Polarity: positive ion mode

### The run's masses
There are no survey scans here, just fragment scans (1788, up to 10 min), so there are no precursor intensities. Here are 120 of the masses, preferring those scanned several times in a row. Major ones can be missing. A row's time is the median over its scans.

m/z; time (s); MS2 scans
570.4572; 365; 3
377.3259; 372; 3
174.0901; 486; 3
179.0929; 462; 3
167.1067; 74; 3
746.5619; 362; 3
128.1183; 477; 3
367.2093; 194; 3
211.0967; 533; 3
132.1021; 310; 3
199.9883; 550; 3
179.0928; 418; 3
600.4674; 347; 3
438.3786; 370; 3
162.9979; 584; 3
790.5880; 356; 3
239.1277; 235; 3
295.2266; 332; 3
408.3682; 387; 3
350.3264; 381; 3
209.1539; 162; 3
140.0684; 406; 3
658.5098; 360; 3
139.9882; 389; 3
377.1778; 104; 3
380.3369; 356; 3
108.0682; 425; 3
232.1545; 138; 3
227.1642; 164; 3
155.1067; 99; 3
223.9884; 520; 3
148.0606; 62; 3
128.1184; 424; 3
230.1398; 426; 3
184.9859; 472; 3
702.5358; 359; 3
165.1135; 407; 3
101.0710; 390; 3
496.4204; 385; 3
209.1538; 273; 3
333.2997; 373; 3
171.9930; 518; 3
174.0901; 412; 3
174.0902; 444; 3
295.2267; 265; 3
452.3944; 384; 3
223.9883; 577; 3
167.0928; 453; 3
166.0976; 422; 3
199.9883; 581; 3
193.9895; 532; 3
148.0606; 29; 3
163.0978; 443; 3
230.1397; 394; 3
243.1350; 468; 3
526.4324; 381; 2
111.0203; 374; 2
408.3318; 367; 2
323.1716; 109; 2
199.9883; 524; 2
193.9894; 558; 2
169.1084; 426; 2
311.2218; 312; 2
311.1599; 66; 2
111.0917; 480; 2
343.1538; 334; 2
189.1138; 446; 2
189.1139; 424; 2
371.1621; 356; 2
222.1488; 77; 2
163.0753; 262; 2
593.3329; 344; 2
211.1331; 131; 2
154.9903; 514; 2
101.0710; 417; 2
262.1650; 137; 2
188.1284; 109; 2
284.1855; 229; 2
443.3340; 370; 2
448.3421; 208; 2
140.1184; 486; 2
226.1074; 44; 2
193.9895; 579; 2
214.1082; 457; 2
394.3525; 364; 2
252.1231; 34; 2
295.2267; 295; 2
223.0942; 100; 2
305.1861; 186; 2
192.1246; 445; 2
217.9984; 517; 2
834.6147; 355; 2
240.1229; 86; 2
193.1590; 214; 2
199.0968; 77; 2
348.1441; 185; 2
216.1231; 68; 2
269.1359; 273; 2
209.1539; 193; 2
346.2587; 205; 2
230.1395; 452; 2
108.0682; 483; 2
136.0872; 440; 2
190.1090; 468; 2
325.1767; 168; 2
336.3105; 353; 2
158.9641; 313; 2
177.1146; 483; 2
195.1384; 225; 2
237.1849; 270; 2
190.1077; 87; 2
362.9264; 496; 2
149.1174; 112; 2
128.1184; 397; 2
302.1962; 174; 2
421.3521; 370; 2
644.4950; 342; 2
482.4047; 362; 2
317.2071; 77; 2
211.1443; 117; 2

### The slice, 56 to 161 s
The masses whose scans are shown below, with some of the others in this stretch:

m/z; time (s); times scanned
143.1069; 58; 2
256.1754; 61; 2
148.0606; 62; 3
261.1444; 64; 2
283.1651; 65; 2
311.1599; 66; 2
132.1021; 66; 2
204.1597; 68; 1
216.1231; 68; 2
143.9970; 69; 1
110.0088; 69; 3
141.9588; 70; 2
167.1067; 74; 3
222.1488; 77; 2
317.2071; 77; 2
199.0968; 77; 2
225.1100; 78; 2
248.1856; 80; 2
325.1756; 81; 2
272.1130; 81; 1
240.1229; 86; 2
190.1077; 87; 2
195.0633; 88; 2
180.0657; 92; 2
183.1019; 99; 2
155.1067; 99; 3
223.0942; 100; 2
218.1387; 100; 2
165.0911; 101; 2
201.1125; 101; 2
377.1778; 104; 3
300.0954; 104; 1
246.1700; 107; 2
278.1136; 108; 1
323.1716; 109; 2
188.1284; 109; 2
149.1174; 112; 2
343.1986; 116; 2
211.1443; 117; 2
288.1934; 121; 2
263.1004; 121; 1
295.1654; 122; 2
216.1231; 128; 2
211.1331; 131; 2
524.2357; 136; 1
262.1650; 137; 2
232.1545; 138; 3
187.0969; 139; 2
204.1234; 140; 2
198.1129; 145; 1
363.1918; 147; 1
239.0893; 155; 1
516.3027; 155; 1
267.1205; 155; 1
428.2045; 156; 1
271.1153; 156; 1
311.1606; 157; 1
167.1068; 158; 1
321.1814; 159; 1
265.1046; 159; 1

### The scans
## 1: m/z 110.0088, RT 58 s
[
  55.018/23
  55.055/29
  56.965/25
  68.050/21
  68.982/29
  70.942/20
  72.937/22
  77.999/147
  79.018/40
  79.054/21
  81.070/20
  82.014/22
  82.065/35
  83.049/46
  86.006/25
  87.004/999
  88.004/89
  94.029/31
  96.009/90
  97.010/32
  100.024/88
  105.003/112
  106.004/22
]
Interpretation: Likely magnesium adduct ion: MgC3H4NO2+.

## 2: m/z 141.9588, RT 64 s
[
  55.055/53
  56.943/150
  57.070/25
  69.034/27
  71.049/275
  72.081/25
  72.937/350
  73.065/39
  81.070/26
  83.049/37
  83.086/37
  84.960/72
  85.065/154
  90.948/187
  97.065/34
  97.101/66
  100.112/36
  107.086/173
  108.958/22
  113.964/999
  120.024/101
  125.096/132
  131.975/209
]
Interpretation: Likely iron adduct ion: FeC3H4NO2+.

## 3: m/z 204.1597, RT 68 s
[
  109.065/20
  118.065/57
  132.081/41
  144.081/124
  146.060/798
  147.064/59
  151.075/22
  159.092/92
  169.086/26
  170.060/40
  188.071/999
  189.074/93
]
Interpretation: The ion is C10H22NO3+. This scan alone may not settle the call. Much of the strong signal is not assigned to this ion.

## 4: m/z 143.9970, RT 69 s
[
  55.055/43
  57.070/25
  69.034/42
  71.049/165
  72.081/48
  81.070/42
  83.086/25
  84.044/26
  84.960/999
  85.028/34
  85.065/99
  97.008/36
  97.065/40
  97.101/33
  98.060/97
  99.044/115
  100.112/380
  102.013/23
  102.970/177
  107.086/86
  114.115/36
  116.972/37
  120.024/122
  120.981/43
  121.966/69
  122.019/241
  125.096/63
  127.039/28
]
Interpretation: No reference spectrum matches. Formula: undetermined.

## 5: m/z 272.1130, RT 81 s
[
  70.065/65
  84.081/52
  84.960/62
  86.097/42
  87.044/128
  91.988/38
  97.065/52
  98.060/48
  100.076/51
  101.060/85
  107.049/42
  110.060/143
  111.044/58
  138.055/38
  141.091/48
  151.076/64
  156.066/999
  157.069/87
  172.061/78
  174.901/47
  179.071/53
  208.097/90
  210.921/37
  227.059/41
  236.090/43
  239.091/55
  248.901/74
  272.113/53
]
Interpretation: Likely formula C12H17NO6 ([M+H]+, ion C12H18NO6+).

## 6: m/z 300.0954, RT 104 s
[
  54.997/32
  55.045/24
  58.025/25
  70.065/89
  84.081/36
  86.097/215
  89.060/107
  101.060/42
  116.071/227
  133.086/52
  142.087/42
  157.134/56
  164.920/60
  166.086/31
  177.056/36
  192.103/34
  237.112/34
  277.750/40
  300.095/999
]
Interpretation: The ion is C13H15N3NaO4+. Another ion of the same compound would help confirm this.

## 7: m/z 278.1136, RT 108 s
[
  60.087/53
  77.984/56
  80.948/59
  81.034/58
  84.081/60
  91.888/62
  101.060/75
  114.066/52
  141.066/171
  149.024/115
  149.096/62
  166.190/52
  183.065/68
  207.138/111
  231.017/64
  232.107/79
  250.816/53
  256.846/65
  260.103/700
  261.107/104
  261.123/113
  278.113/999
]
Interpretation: Likely formula C13H15N3O4 ([M+H]+, ion C13H16N3O4+).
Chance of each structure for C13H15N3O4 [M+H]+: 28% CC(C)CCc1cc(C(=O)O)nc2nc(O)[nH]c(=O)c12; 72% other

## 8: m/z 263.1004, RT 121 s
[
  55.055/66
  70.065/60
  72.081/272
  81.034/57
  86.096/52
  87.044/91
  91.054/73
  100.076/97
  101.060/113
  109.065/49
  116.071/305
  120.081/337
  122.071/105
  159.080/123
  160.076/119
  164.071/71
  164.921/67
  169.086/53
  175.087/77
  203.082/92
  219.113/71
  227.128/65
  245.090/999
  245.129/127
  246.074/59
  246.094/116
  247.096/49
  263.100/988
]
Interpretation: The ion is C11H16N2NaO4+. Another ion of the same compound would help confirm this.

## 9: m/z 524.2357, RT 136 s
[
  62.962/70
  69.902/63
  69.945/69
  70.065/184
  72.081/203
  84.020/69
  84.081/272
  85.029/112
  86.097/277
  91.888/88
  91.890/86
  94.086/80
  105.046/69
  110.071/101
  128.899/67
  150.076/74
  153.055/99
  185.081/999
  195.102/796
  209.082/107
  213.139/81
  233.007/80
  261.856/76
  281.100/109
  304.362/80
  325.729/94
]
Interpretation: Tentative composition C22H38NO13+. This scan alone may not settle the call.

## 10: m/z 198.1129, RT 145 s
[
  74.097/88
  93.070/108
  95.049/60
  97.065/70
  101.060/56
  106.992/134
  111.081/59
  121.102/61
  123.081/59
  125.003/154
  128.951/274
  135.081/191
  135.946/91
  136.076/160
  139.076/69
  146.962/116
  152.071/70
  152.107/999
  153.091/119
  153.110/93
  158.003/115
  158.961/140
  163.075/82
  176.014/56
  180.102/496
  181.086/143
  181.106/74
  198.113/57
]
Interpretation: The ion is C10H16NO3+.

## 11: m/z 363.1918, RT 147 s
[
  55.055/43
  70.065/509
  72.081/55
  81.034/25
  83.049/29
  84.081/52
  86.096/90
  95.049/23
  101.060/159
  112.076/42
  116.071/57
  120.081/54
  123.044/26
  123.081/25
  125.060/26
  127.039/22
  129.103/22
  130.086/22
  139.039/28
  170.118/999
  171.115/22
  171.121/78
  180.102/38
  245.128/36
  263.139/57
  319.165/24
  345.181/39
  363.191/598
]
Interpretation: Likely formula C19H26N2O5 ([M+H]+, ion C19H27N2O5+). Class: Carboxylic acids and derivatives.

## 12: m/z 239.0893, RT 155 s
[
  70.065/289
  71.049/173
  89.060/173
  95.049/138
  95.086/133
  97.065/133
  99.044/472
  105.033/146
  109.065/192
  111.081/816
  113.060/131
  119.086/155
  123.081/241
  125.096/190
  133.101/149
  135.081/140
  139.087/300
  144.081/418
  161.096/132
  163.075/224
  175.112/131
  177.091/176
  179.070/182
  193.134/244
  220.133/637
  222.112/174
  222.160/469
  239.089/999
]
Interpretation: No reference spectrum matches. Formula: undetermined. Small ions: 144.081 C10H10N+, 123.081 C8H11O+, 111.081 C7H11O+, 99.044 C5H7O2+, 70.065 C4H8N+.

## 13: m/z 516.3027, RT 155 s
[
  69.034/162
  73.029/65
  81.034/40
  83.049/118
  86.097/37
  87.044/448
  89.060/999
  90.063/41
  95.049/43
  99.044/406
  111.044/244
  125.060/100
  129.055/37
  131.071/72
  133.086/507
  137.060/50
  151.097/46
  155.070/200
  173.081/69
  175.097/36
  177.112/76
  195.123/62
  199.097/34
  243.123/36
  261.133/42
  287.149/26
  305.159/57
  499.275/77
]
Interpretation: Peaks explained: 155.070 C8H11O3+, 133.086 C6H13O3+, 111.044 C6H7O2+, 99.044 C5H7O2+, 89.060 C4H9O2+, 87.044 C4H7O2+. Tentative composition C22H46NO12+.
Chance of each structure for C22H42O12 [M+NH4]+: 28% OCCOCCOCCOCCOC1COC2C(OCCOCCOCCOCCO)COC12; 6% O=C(CCCCC(=O)OCCOCCOCCOCCO)OCCOCCOCCOCCO; 3% OCCOCCOCCOCCOCCOC1COC2C(OCCOCCOCCO)COC12 (in silico); 63% other

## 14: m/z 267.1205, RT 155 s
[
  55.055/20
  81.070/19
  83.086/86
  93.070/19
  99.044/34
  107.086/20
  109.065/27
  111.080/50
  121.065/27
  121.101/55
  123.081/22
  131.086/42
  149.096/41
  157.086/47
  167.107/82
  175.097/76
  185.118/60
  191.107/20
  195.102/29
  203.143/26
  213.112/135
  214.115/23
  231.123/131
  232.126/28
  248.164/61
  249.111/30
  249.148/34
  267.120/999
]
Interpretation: Assigned ions: 231.123 C11H19O5+, 213.112 C11H17O4+. Likely formula C12H20O5 ([M+Na]+, ion C12H20NaO5+).

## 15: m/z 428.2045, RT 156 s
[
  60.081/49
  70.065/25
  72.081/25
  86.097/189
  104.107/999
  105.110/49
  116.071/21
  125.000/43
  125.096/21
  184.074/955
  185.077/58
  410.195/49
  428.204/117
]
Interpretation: Probably LPC 9:1;O2, C17H34NO9P, as [M+H]+.

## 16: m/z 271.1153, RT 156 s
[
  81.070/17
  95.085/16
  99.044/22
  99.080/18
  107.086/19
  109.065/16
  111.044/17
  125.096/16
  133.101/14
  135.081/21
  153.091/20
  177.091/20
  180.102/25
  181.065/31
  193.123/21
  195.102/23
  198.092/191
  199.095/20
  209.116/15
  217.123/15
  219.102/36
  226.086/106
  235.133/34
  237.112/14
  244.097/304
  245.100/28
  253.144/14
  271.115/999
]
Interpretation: The ion is C11H20NaO6+. Another ion of the same compound would help confirm this.

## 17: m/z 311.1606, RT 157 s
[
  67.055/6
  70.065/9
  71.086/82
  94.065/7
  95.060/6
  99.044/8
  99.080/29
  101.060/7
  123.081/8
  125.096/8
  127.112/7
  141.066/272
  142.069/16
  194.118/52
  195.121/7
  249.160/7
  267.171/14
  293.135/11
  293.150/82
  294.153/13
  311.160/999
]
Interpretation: Tentative composition C15H23N2O5+. This scan alone may not settle the call.
Chance of each structure for C15H19NO5 [M+NH4]+: 12% 2-(2-phenylbutanoylamino)pentanedioic acid, CCC(C(=O)NC(CCC(=O)O)C(=O)O)c1ccccc1; 9% 2-(4-phenylbutanoylamino)pentanedioic acid, O=C(O)CCC(NC(=O)CCCc1ccccc1)C(=O)O; 79% other

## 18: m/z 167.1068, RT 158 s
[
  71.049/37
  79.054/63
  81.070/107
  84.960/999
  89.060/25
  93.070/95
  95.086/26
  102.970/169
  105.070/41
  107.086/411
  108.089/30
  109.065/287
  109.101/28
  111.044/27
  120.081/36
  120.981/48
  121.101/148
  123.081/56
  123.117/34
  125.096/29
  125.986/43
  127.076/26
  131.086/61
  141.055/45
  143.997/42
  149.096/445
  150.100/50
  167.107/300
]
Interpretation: Assigned ions: 149.096 C10H13O+, 109.065 C7H9O+, 107.086 C8H11+. The ion is C10H15O2+.

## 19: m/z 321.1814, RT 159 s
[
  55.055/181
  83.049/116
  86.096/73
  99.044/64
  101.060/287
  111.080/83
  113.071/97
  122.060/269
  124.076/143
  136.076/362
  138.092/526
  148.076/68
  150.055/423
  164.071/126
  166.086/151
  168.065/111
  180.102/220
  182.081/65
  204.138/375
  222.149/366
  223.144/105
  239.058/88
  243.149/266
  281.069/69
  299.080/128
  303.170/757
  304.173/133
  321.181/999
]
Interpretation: Tentative composition C17H25N2O4+. This scan alone may not settle the call.

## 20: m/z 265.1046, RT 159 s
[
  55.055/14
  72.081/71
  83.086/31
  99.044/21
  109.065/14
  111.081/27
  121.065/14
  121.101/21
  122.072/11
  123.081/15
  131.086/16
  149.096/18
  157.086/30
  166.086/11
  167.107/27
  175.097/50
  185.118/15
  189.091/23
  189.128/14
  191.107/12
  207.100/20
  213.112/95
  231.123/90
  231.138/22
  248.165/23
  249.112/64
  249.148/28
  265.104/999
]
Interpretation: Peaks explained: 213.112 C11H17O4+, 175.097 C8H15O4+, 167.107 C10H15O2+, 157.086 C8H13O3+, 111.081 C7H11O+, 83.086 C6H11+. Likely formula C12H18O5 ([M+Na]+, ion C12H18NaO5+).

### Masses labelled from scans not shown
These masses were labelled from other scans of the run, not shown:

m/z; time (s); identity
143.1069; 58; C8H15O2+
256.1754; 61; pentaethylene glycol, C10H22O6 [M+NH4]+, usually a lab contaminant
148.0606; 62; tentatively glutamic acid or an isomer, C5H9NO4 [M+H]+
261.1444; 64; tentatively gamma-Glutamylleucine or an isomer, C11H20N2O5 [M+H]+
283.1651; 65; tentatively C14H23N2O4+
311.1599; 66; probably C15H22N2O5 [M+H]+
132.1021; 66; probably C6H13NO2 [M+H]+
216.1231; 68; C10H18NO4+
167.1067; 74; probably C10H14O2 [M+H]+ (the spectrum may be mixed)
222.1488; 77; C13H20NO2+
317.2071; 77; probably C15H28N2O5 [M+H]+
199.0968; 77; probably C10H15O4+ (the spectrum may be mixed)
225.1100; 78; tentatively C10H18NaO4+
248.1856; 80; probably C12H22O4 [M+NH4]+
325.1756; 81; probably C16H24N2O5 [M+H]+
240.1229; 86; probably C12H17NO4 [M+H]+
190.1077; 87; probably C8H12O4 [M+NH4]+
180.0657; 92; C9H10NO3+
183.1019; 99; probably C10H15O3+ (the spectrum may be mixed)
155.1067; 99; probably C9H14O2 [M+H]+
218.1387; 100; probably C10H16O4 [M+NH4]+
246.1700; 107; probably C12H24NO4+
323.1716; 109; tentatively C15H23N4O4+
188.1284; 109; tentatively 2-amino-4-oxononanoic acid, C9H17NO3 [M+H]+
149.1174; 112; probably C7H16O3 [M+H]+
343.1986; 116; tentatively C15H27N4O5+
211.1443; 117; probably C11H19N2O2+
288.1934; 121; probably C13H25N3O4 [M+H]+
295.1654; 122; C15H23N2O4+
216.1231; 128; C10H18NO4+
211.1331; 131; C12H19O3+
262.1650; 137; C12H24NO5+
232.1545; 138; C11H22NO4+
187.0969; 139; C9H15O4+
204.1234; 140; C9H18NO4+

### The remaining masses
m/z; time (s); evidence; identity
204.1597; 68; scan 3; probably C10H22NO3+ (the spectrum may be mixed)
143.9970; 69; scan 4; not assigned
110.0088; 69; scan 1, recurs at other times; probably a magnesium adduct ion (perhaps background, or a peak's tail)
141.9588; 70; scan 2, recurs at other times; probably an iron adduct ion (perhaps background, or a peak's tail)
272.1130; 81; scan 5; probably C12H17NO6 [M+H]+
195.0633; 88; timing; probably [M+Na]+ of the molecule that gives 190.1077 (C8H12O4)
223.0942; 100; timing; probably [M+Na]+ of the molecule that gives 218.1387 (C10H16O4)
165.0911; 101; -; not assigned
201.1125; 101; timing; probably [M+H]+ of the molecule that gives 218.1387 (C10H16O4)
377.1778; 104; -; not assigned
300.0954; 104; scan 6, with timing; probably [M+Na]+ of the molecule that gives 278.1136 (C13H15N3O4)
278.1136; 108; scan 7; probably C13H15N3O4 [M+H]+
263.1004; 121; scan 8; probably C11H16N2NaO4+
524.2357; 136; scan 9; tentatively C22H38NO13+
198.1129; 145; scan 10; C10H16NO3+
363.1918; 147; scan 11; probably C19H26N2O5 [M+H]+
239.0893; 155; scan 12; not assigned
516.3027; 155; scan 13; tentatively C22H46NO12+, in a PEG-type series, so probably a contaminant
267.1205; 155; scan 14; probably C12H20O5 [M+Na]+
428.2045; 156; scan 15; likely LPC 9:1;O2, C17H34NO9P [M+H]+
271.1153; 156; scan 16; probably C11H20NaO6+
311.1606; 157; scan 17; tentatively C15H23N2O5+
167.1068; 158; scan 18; C10H15O2+
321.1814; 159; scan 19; tentatively C17H25N2O4+
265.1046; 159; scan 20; probably C12H18O5 [M+Na]+

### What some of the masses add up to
- At 87 s, 2 masses probably come from one molecule, C8H12O4: 190.1077 [M+NH4]+ and 195.0633 [M+Na]+.
- At 100 s, 3 masses probably come from one molecule, C10H16O4: 218.1387 [M+NH4]+, 201.1125 [M+H]+ and 223.0942 [M+Na]+.
- At 108 s, 2 masses probably come from one molecule, C13H15N3O4: 278.1136 [M+H]+ and 300.0954 [M+Na]+.